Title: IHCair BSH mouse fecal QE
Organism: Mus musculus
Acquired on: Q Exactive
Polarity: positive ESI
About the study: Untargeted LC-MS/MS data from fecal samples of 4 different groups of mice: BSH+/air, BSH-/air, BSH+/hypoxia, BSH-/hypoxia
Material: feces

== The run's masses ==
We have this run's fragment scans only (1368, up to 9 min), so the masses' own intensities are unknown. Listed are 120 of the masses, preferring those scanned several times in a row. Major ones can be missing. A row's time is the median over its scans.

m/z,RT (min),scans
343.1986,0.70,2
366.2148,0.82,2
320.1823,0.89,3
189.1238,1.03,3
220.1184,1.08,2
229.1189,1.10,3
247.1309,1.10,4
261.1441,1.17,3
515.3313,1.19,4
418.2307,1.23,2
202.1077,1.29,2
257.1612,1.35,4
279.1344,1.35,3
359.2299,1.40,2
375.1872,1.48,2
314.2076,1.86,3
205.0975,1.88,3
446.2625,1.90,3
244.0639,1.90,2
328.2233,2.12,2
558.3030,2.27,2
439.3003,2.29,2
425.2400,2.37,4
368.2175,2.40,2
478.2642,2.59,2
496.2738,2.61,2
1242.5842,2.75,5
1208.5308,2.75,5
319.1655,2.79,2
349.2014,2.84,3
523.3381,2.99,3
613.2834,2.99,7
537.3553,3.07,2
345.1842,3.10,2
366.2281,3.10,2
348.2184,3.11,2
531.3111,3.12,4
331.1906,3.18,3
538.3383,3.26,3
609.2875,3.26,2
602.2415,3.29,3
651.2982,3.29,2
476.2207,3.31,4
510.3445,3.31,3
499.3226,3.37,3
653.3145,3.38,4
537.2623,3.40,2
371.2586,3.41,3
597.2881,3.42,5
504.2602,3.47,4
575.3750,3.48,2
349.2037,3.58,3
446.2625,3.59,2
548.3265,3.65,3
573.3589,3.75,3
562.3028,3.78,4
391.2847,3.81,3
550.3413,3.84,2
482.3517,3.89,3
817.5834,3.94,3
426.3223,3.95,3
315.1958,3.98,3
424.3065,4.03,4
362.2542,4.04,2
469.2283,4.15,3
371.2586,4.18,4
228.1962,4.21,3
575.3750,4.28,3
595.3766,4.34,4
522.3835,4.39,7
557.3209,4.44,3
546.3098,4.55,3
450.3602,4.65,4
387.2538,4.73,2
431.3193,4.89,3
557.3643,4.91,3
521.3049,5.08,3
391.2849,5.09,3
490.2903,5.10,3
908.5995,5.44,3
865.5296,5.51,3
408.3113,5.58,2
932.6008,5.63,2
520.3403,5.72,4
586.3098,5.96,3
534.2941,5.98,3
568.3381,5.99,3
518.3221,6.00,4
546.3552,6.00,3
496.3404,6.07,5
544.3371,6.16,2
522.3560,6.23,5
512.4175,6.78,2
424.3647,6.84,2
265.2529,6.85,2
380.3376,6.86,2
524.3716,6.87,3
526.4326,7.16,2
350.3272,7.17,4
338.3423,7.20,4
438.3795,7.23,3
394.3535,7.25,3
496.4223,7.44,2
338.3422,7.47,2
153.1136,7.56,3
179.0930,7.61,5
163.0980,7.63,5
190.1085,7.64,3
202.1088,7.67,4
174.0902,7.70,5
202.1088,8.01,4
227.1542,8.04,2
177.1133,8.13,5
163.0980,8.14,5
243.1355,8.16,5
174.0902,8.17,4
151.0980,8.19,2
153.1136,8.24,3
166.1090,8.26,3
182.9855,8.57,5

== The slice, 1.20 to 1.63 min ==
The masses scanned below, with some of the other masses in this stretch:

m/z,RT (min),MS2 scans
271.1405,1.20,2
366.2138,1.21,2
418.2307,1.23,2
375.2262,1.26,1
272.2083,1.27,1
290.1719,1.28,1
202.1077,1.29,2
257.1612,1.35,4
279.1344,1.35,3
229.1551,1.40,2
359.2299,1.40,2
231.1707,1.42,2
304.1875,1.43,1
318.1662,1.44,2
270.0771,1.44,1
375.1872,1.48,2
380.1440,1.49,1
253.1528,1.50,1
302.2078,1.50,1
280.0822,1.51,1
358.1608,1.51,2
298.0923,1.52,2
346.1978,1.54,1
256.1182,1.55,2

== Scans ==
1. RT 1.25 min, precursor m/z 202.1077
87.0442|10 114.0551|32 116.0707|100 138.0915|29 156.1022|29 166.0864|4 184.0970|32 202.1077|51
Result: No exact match. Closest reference: 3-hydroxypentanoyl proline, CCC(O)CC(=O)N1CCCC1C(=O)O ([M+H]+ 216.1230), shifted by -14.0157 (-CH2). (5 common, 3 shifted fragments) Likely C9H15NO4, observed as [M+H]+. Most simply one CH2 fewer (demethylated form or lower homolog), position undetermined. The scaffold is a hypothesis.
Peak assignments: 87.0442 = C4H7O2+; 114.0551 = C5H8NO2+ (loss of C4H8O2); 116.0707 = C5H10NO2+ (loss of C4H6O2); 138.0915 = C8H12NO+ (loss of CH2O2 + H2O); 156.1022 = C8H14NO2+ (loss of CH2O2); 166.0864 = C9H12NO2+ (loss of 2 H2O); 184.0970 = C9H14NO3+ (loss of H2O); 202.1077 = C9H16NO4+ precursor

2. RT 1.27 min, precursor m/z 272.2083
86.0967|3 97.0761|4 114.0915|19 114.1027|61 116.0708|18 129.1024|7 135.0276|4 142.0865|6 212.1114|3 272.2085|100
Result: Likely formula C12H25N5O2 ([M+H]+, ion C12H26N5O2+). Class: Carboxylic acids and derivatives.
Peak assignments: 86.0967 = C5H12N+; 97.0761 = C5H9N2+; 114.0915 = C6H12NO+; 114.1027 = C5H12N3+; 116.0708 = C5H10NO2+; 129.1024 = C6H13N2O+; 142.0865 = C7H12NO2+; 272.2085 = C12H26N5O2+ precursor
Ranked candidates for C12H25N5O2 [M+H]+: CC(=O)NC(C(=O)NCCCCNC(=N)N)C(C)C (in silico): 20%; CCC(C)C(NC=O)C(=O)NCCCCNC(=N)N (in silico): 3%; not listed: 77%

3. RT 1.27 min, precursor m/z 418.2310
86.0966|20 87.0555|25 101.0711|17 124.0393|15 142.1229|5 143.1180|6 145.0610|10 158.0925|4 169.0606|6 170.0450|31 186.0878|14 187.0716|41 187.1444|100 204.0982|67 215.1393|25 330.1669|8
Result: Likely formula C17H31N5O7 ([M+H]+, ion C17H32N5O7+). Class: Polypeptides.
Peak assignments: 86.0966 = C5H12N+; 87.0555 = C3H7N2O+; 101.0711 = C4H9N2O+; 124.0393 = C6H6NO2+; 142.1229 = C8H16NO+; 143.1180 = C7H15N2O+; 145.0610 = C5H9N2O3+; 158.0925 = C6H12N3O2+; 169.0606 = C7H9N2O3+; 170.0450 = C7H8NO4+; 186.0878 = C7H12N3O3+; 187.0716 = C7H11N2O4+; 187.1444 = C9H19N2O2+; 204.0982 = C7H14N3O4+; 215.1393 = C10H19N2O3+; 330.1669 = C14H24N3O6+ (loss of C3H8N2O)
Ranked candidates for C17H31N5O7 [M+H]+: CC(C)CC(NC(=O)C(N)C(C)O)C(=O)NC(CC(N)=O)C(=O)NC(C)C(=O)O (in silico): 10%; CCC(C)C(NC(=O)C(N)C(C)O)C(=O)NC(CC(N)=O)C(=O)NC(C)C(=O)O (in silico): 4%; not listed: 86%

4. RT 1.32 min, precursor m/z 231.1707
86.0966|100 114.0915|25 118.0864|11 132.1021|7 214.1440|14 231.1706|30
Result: Likely formula C11H22N2O3 ([M+H]+, ion C11H23N2O3+).
Peak assignments: 86.0966 = C5H12N+; 114.0915 = C6H12NO+; 118.0864 = C5H12NO2+; 132.1021 = C6H14NO2+ (loss of C5H9NO); 214.1440 = C11H20NO3+ (loss of NH3); 231.1706 = C11H23N2O3+ precursor

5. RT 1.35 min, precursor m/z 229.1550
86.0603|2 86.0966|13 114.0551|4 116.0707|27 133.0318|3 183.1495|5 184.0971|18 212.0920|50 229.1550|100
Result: The ion is C11H21N2O3+. Class: Carboxylic acids and derivatives.
Peak assignments: 86.0603 = C4H8NO+; 86.0966 = C5H12N+; 114.0551 = C5H8NO2+; 116.0707 = C5H10NO2+; 183.1495 = C10H19N2O+ (loss of CH2O2); 184.0971 = C9H14NO3+ (loss of C2H7N); 229.1550 = C11H21N2O3+ precursor

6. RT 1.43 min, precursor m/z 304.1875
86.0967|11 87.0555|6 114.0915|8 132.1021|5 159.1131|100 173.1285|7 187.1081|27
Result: Likely formula C13H25N3O5 ([M+H]+, ion C13H26N3O5+).
Peak assignments: 86.0967 = C5H12N+; 87.0555 = C3H7N2O+; 114.0915 = C6H12NO+; 132.1021 = C6H14NO2+; 159.1131 = C7H15N2O2+; 173.1285 = C8H17N2O2+; 187.1081 = C8H15N2O3+
Ranked candidates for C13H25N3O5 [M+H]+: Ser-Val-Val, CC(C)C(NC(=O)C(NC(=O)C(N)CO)C(C)C)C(=O)O: 42%; not listed: 58%

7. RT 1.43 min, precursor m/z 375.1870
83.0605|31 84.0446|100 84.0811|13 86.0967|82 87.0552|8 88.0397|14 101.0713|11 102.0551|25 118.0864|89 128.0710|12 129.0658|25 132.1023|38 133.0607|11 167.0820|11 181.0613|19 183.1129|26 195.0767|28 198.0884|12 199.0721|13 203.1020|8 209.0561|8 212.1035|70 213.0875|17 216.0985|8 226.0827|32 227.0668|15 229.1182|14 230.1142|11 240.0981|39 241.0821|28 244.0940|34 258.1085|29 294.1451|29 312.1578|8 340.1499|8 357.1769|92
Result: Tentatively Gln-Glu-Val, CC(C)C(NC(=O)C(CCC(=O)O)NC(=O)C(N)CCC(N)=O)C(=O)O or a related isomer (C15H26N4O7, [M+H]+).
Peak assignments: 83.0605 = C4H7N2+; 84.0446 = C4H6NO+; 84.0811 = C5H10N+; 86.0967 = C5H12N+; 87.0552 = C3H7N2O+; 88.0397 = C3H6NO2+; 101.0713 = C4H9N2O+; 102.0551 = C4H8NO2+; 118.0864 = C5H12NO2+; 128.0710 = C6H10NO2+; 129.0658 = C5H9N2O2+; 132.1023 = C6H14NO2+; 133.0607 = C4H9N2O3+; 167.0820 = C8H11N2O2+; 181.0613 = C8H9N2O3+; 183.1129 = C9H15N2O2+; 195.0767 = C9H11N2O3+; 198.0884 = C8H12N3O3+; 199.0721 = C8H11N2O4+; 203.1020 = C8H15N2O4+; 212.1035 = C9H14N3O3+; 213.0875 = C9H13N2O4+; 216.0985 = C8H14N3O4+; 226.0827 = C9H12N3O4+; 227.0668 = C9H11N2O5+; 229.1182 = C10H17N2O4+; 230.1142 = C9H16N3O4+; 240.0981 = C10H14N3O4+; 241.0821 = C10H13N2O5+; 244.0940 = C9H14N3O5+; 258.1085 = C10H16N3O5+; 294.1451 = C14H20N3O4+; 340.1499 = C15H22N3O6+ (loss of H2O + NH3); 357.1769 = C15H25N4O6+ (loss of H2O)
Ranked candidates for C15H26N4O7 [M+H]+: Gln-Glu-Val, CC(C)C(NC(=O)C(CCC(=O)O)NC(=O)C(N)CCC(N)=O)C(=O)O: 23%; Glu-Gln-Val, CC(C)C(NC(=O)C(CCC(N)=O)NC(=O)C(N)CCC(=O)O)C(=O)O: 9%; not listed: 68%

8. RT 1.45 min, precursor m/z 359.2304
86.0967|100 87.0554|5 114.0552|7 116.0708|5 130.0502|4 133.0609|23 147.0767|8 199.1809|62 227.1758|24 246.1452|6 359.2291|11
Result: Likely formula C16H30N4O5 ([M+H]+, ion C16H31N4O5+). Class: Polypeptides.
Peak assignments: 86.0967 = C5H12N+; 87.0554 = C3H7N2O+; 114.0552 = C5H8NO2+; 116.0708 = C5H10NO2+; 130.0502 = C5H8NO3+; 133.0609 = C4H9N2O3+; 147.0767 = C5H11N2O3+; 199.1809 = C11H23N2O+; 227.1758 = C12H23N2O2+; 246.1452 = C10H20N3O4+; 359.2291 = C16H31N4O5+ precursor

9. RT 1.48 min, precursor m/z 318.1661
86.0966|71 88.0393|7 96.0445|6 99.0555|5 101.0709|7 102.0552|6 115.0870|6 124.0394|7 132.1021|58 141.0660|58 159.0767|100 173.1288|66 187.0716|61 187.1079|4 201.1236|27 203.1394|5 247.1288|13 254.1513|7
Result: Likely formula C13H23N3O6 ([M+H]+, ion C13H24N3O6+).
Peak assignments: 86.0966 = C5H12N+; 88.0393 = C3H6NO2+; 96.0445 = C5H6NO+; 99.0555 = C4H7N2O+; 101.0709 = C4H9N2O+; 102.0552 = C4H8NO2+; 115.0870 = C5H11N2O+; 124.0394 = C6H6NO2+; 132.1021 = C6H14NO2+; 141.0660 = C6H9N2O2+; 159.0767 = C6H11N2O3+; 173.1288 = C8H17N2O2+; 187.0716 = C7H11N2O4+; 187.1079 = C8H15N2O3+; 201.1236 = C9H17N2O3+; 203.1394 = C9H19N2O3+; 247.1288 = C10H19N2O5+ (loss of C3H5NO); 254.1513 = C12H20N3O3+ (loss of CH2O2 + H2O)

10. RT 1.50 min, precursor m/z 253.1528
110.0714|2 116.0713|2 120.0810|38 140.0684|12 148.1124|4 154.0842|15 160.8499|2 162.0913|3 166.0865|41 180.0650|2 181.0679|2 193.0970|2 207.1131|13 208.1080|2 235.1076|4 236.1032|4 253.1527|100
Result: Comes out with scan 4, and the two masses fit one molecule, C11H22N2O3, as [M+H]+ there and [M+Na]+ here. The ion is then C11H22N2NaO3+.
Peak assignments: 116.0713 = C5H10NO2+; 120.0810 = C8H10N+; 140.0684 = C5H11NNaO2+; 148.1124 = C10H14N+; 154.0842 = C6H13NNaO2+ (loss of C5H9NO); 162.0913 = C10H12NO+; 166.0865 = C9H12NO2+; 253.1527 = C11H22N2NaO3+ precursor

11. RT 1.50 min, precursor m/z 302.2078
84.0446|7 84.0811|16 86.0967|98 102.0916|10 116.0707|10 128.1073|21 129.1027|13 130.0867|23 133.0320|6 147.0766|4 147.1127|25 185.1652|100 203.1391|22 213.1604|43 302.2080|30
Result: Likely formula C14H27N3O4 ([M+H]+, ion C14H28N3O4+).
Peak assignments: 84.0446 = C4H6NO+; 84.0811 = C5H10N+; 86.0967 = C5H12N+; 102.0916 = C5H12NO+; 116.0707 = C5H10NO2+; 128.1073 = C7H14NO+; 129.1027 = C6H13N2O+; 130.0867 = C6H12NO2+; 147.0766 = C5H11N2O3+; 147.1127 = C6H15N2O2+; 185.1652 = C10H21N2O+; 203.1391 = C9H19N2O3+ (loss of C5H9NO); 213.1604 = C11H21N2O2+ (loss of C3H7NO2); 302.2080 = C14H28N3O4+ precursor
Ranked candidates for C14H27N3O4 [M+H]+: Ile-Val-Ala, CCC(C)C(N)C(=O)NC(C(=O)NC(C)C(=O)O)C(C)C: 6%; Leu-Val-Ala, CC(C)CC(N)C(=O)NC(C(=O)NC(C)C(=O)O)C(C)C: 4%; not listed: 90%

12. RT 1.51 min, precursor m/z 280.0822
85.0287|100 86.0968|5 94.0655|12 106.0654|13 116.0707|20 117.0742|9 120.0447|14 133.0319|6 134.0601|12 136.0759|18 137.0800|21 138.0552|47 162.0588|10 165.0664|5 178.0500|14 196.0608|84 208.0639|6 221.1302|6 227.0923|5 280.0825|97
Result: The ion is C13H14NO6+. This ion alone may not settle the call.
Peak assignments: 85.0287 = C4H5O2+; 94.0655 = C6H8N+; 106.0654 = C7H8N+; 116.0707 = C5H10NO2+; 120.0447 = C7H6NO+; 134.0601 = C8H8NO+; 136.0759 = C8H10NO+; 138.0552 = C7H8NO2+; 178.0500 = C9H8NO3+; 196.0608 = C9H10NO4+ (loss of C4H4O2); 280.0825 = C13H14NO6+ precursor

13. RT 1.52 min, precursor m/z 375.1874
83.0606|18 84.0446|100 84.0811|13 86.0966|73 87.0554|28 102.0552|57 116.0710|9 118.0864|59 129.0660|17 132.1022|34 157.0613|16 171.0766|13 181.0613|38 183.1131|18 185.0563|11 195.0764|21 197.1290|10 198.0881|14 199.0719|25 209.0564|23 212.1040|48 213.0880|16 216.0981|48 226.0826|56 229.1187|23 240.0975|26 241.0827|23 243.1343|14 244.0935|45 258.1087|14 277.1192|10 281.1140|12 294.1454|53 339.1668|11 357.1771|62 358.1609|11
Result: Likely formula C15H26N4O7 ([M+H]+, ion C15H27N4O7+).
Peak assignments: 83.0606 = C4H7N2+; 84.0446 = C4H6NO+; 84.0811 = C5H10N+; 86.0966 = C5H12N+; 87.0554 = C3H7N2O+; 102.0552 = C4H8NO2+; 116.0710 = C5H10NO2+; 118.0864 = C5H12NO2+; 129.0660 = C5H9N2O2+; 132.1022 = C6H14NO2+; 157.0613 = C6H9N2O3+; 171.0766 = C7H11N2O3+; 181.0613 = C8H9N2O3+; 183.1131 = C9H15N2O2+; 185.0563 = C7H9N2O4+; 195.0764 = C9H11N2O3+; 197.1290 = C10H17N2O2+; 198.0881 = C8H12N3O3+; 199.0719 = C8H11N2O4+; 212.1040 = C9H14N3O3+; 213.0880 = C9H13N2O4+; 216.0981 = C8H14N3O4+; 226.0826 = C9H12N3O4+; 229.1187 = C10H17N2O4+; 240.0975 = C10H14N3O4+; 241.0827 = C10H13N2O5+; 243.1343 = C11H19N2O4+; 244.0935 = C9H14N3O5+; 258.1087 = C10H16N3O5+; 277.1192 = C14H17N2O4+; 281.1140 = C13H17N2O5+; 294.1454 = C14H20N3O4+; 339.1668 = C15H23N4O5+ (loss of 2 H2O); 357.1771 = C15H25N4O6+ (loss of H2O); 358.1609 = C15H24N3O7+ (loss of NH3)

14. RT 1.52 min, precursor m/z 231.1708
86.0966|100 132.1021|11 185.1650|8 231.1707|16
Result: Tentatively H-Ile-Val-OH, CCC(C)C(N)C(=O)NC(C(=O)O)C(C)C or a related isomer (C11H22N2O3, [M+H]+). Class: Carboxylic acids and derivatives.
Peak assignments: 86.0966 = C5H12N+; 132.1021 = C6H14NO2+ (loss of C5H9NO); 185.1650 = C10H21N2O+ (loss of CH2O2); 231.1707 = C11H23N2O3+ precursor

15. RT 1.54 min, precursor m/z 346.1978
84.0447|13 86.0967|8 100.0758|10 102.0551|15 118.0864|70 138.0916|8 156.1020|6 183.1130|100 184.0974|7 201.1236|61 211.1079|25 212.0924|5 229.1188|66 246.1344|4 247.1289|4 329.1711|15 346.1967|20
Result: Tentatively Glu-Val-Val, CC(C)C(NC(=O)C(NC(=O)C(N)CCC(=O)O)C(C)C)C(=O)O or a related isomer (C15H27N3O6, [M+H]+). Class: Polypeptides.
Peak assignments: 84.0447 = C4H6NO+; 86.0967 = C5H12N+; 100.0758 = C5H10NO+; 102.0551 = C4H8NO2+; 118.0864 = C5H12NO2+; 138.0916 = C8H12NO+; 156.1020 = C8H14NO2+; 183.1130 = C9H15N2O2+; 184.0974 = C9H14NO3+; 201.1236 = C9H17N2O3+; 211.1079 = C10H15N2O3+; 212.0924 = C10H14NO4+; 229.1188 = C10H17N2O4+; 246.1344 = C11H20NO5+; 247.1289 = C10H19N2O5+ (loss of C5H9NO); 329.1711 = C15H25N2O6+ (loss of NH3); 346.1967 = C15H28N3O6+ precursor

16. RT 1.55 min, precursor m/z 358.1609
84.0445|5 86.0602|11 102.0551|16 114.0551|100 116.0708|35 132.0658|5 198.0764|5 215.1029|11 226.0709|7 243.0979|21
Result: Appears at about the same time as scan 7, and together they fit one molecule, C15H26N4O7, as [M+H]+ there and [M+H-NH3]+ here. The ion is then C15H24N3O7+.
Peak assignments: 84.0445 = C4H6NO+; 86.0602 = C4H8NO+; 102.0551 = C4H8NO2+; 114.0551 = C5H8NO2+; 116.0708 = C5H10NO2+; 132.0658 = C5H10NO3+; 198.0764 = C9H12NO4+; 215.1029 = C9H15N2O4+; 226.0709 = C10H12NO5+; 243.0979 = C10H15N2O5+

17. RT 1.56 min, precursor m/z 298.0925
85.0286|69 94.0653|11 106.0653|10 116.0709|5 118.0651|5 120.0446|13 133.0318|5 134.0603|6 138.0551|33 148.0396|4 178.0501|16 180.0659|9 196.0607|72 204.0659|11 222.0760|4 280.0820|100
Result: Likely formula C13H15NO7 ([M+H]+, ion C13H16NO7+).
Peak assignments: 85.0286 = C4H5O2+; 94.0653 = C6H8N+; 106.0653 = C7H8N+; 116.0709 = C5H10NO2+; 118.0651 = C8H8N+; 120.0446 = C7H6NO+; 134.0603 = C8H8NO+; 138.0551 = C7H8NO2+; 148.0396 = C8H6NO2+; 178.0501 = C9H8NO3+; 180.0659 = C9H10NO3+; 196.0607 = C9H10NO4+; 204.0659 = C11H10NO3+ (loss of C2H6O4); 222.0760 = C11H12NO4+ (loss of C2H4O3); 280.0820 = C13H14NO6+ (loss of H2O)

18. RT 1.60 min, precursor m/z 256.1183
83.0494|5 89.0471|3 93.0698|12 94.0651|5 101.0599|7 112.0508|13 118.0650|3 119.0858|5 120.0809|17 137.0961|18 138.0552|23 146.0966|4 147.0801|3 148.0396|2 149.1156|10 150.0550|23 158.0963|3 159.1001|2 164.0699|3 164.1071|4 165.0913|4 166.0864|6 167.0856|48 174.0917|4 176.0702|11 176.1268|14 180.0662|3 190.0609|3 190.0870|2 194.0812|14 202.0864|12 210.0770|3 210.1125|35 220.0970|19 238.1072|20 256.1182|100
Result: Likely formula C12H17NO5 ([M+H]+, ion C12H18NO5+).
Peak assignments: 83.0494 = C5H7O+; 93.0698 = C7H9+; 94.0651 = C6H8N+; 101.0599 = C5H9O2+; 118.0650 = C8H8N+; 119.0858 = C9H11+; 120.0809 = C8H10N+; 137.0961 = C9H13O+; 138.0552 = C7H8NO2+; 146.0966 = C10H12N+; 147.0801 = C10H11O+; 150.0550 = C8H8NO2+; 158.0963 = C11H12N+; 164.0699 = C9H10NO2+ (loss of C3H8O3); 164.1071 = C10H14NO+ (loss of C2H4O4); 165.0913 = C10H13O2+ (loss of C2H5NO3); 166.0864 = C9H12NO2+ (loss of C3H6O3); 174.0917 = C11H12NO+; 176.0702 = C10H10NO2+; 180.0662 = C9H10NO3+ (loss of C3H8O2); 190.0870 = C11H12NO2+; 194.0812 = C10H12NO3+ (loss of C2H6O2); 202.0864 = C12H12NO2+ (loss of 3 H2O); 210.0770 = C10H12NO4+ (loss of C2H6O); 210.1125 = C11H16NO3+ (loss of CH2O2); 220.0970 = C12H14NO3+ (loss of 2 H2O); 238.1072 = C12H16NO4+ (loss of H2O); 256.1182 = C12H18NO5+ precursor

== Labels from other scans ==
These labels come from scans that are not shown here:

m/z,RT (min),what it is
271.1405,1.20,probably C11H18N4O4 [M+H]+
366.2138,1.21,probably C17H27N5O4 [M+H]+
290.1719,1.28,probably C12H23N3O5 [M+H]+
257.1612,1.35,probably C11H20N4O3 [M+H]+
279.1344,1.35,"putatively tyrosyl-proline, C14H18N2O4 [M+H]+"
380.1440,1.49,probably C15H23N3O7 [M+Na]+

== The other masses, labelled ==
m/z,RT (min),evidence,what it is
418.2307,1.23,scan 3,probably C17H31N5O7 [M+H]+
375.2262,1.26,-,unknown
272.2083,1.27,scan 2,probably C12H25N5O2 [M+H]+
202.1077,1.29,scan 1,probably C9H15NO4 [M+H]+
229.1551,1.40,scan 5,C11H21N2O3+
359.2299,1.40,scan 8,probably C16H30N4O5 [M+H]+
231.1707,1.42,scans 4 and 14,"tentatively H-Ile-Val-OH or an isomer, C11H22N2O3 [M+H]+"
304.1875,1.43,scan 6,probably C13H25N3O5 [M+H]+
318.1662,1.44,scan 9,probably C13H23N3O6 [M+H]+
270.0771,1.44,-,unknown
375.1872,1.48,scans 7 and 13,"tentatively Gln-Glu-Val or an isomer, C15H26N4O7 [M+H]+"
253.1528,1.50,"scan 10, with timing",probably [M+Na]+ of the molecule that gives 231.1707 (tentatively H-Ile-Val-OH or an isomer)
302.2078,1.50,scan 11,probably C14H27N3O4 [M+H]+
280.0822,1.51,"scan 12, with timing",probably [M+H-H2O]+ of the molecule that gives 298.0923 (C13H15NO7)
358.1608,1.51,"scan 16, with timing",probably [M+H-NH3]+ of the molecule that gives 375.1872 (tentatively Gln-Glu-Val or an isomer)
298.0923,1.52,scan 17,probably C13H15NO7 [M+H]+
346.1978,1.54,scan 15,"tentatively Glu-Val-Val or an isomer, C15H27N3O6 [M+H]+"
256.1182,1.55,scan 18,probably C12H17NO5 [M+H]+

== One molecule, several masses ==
- At 1.42 min, 2 masses probably come from one molecule, tentatively H-Ile-Val-OH or an isomer (C11H22N2O3): 231.1707 [M+H]+ and 253.1528 [M+Na]+.
- At 1.48 min, 2 masses probably come from one molecule, tentatively Gln-Glu-Val or an isomer (C15H26N4O7): 375.1872 [M+H]+ and 358.1608 [M+H-NH3]+.
- At 1.52 min, 2 masses probably come from one molecule, C13H15NO7: 298.0923 [M+H]+ and 280.0822 [M+H-H2O]+.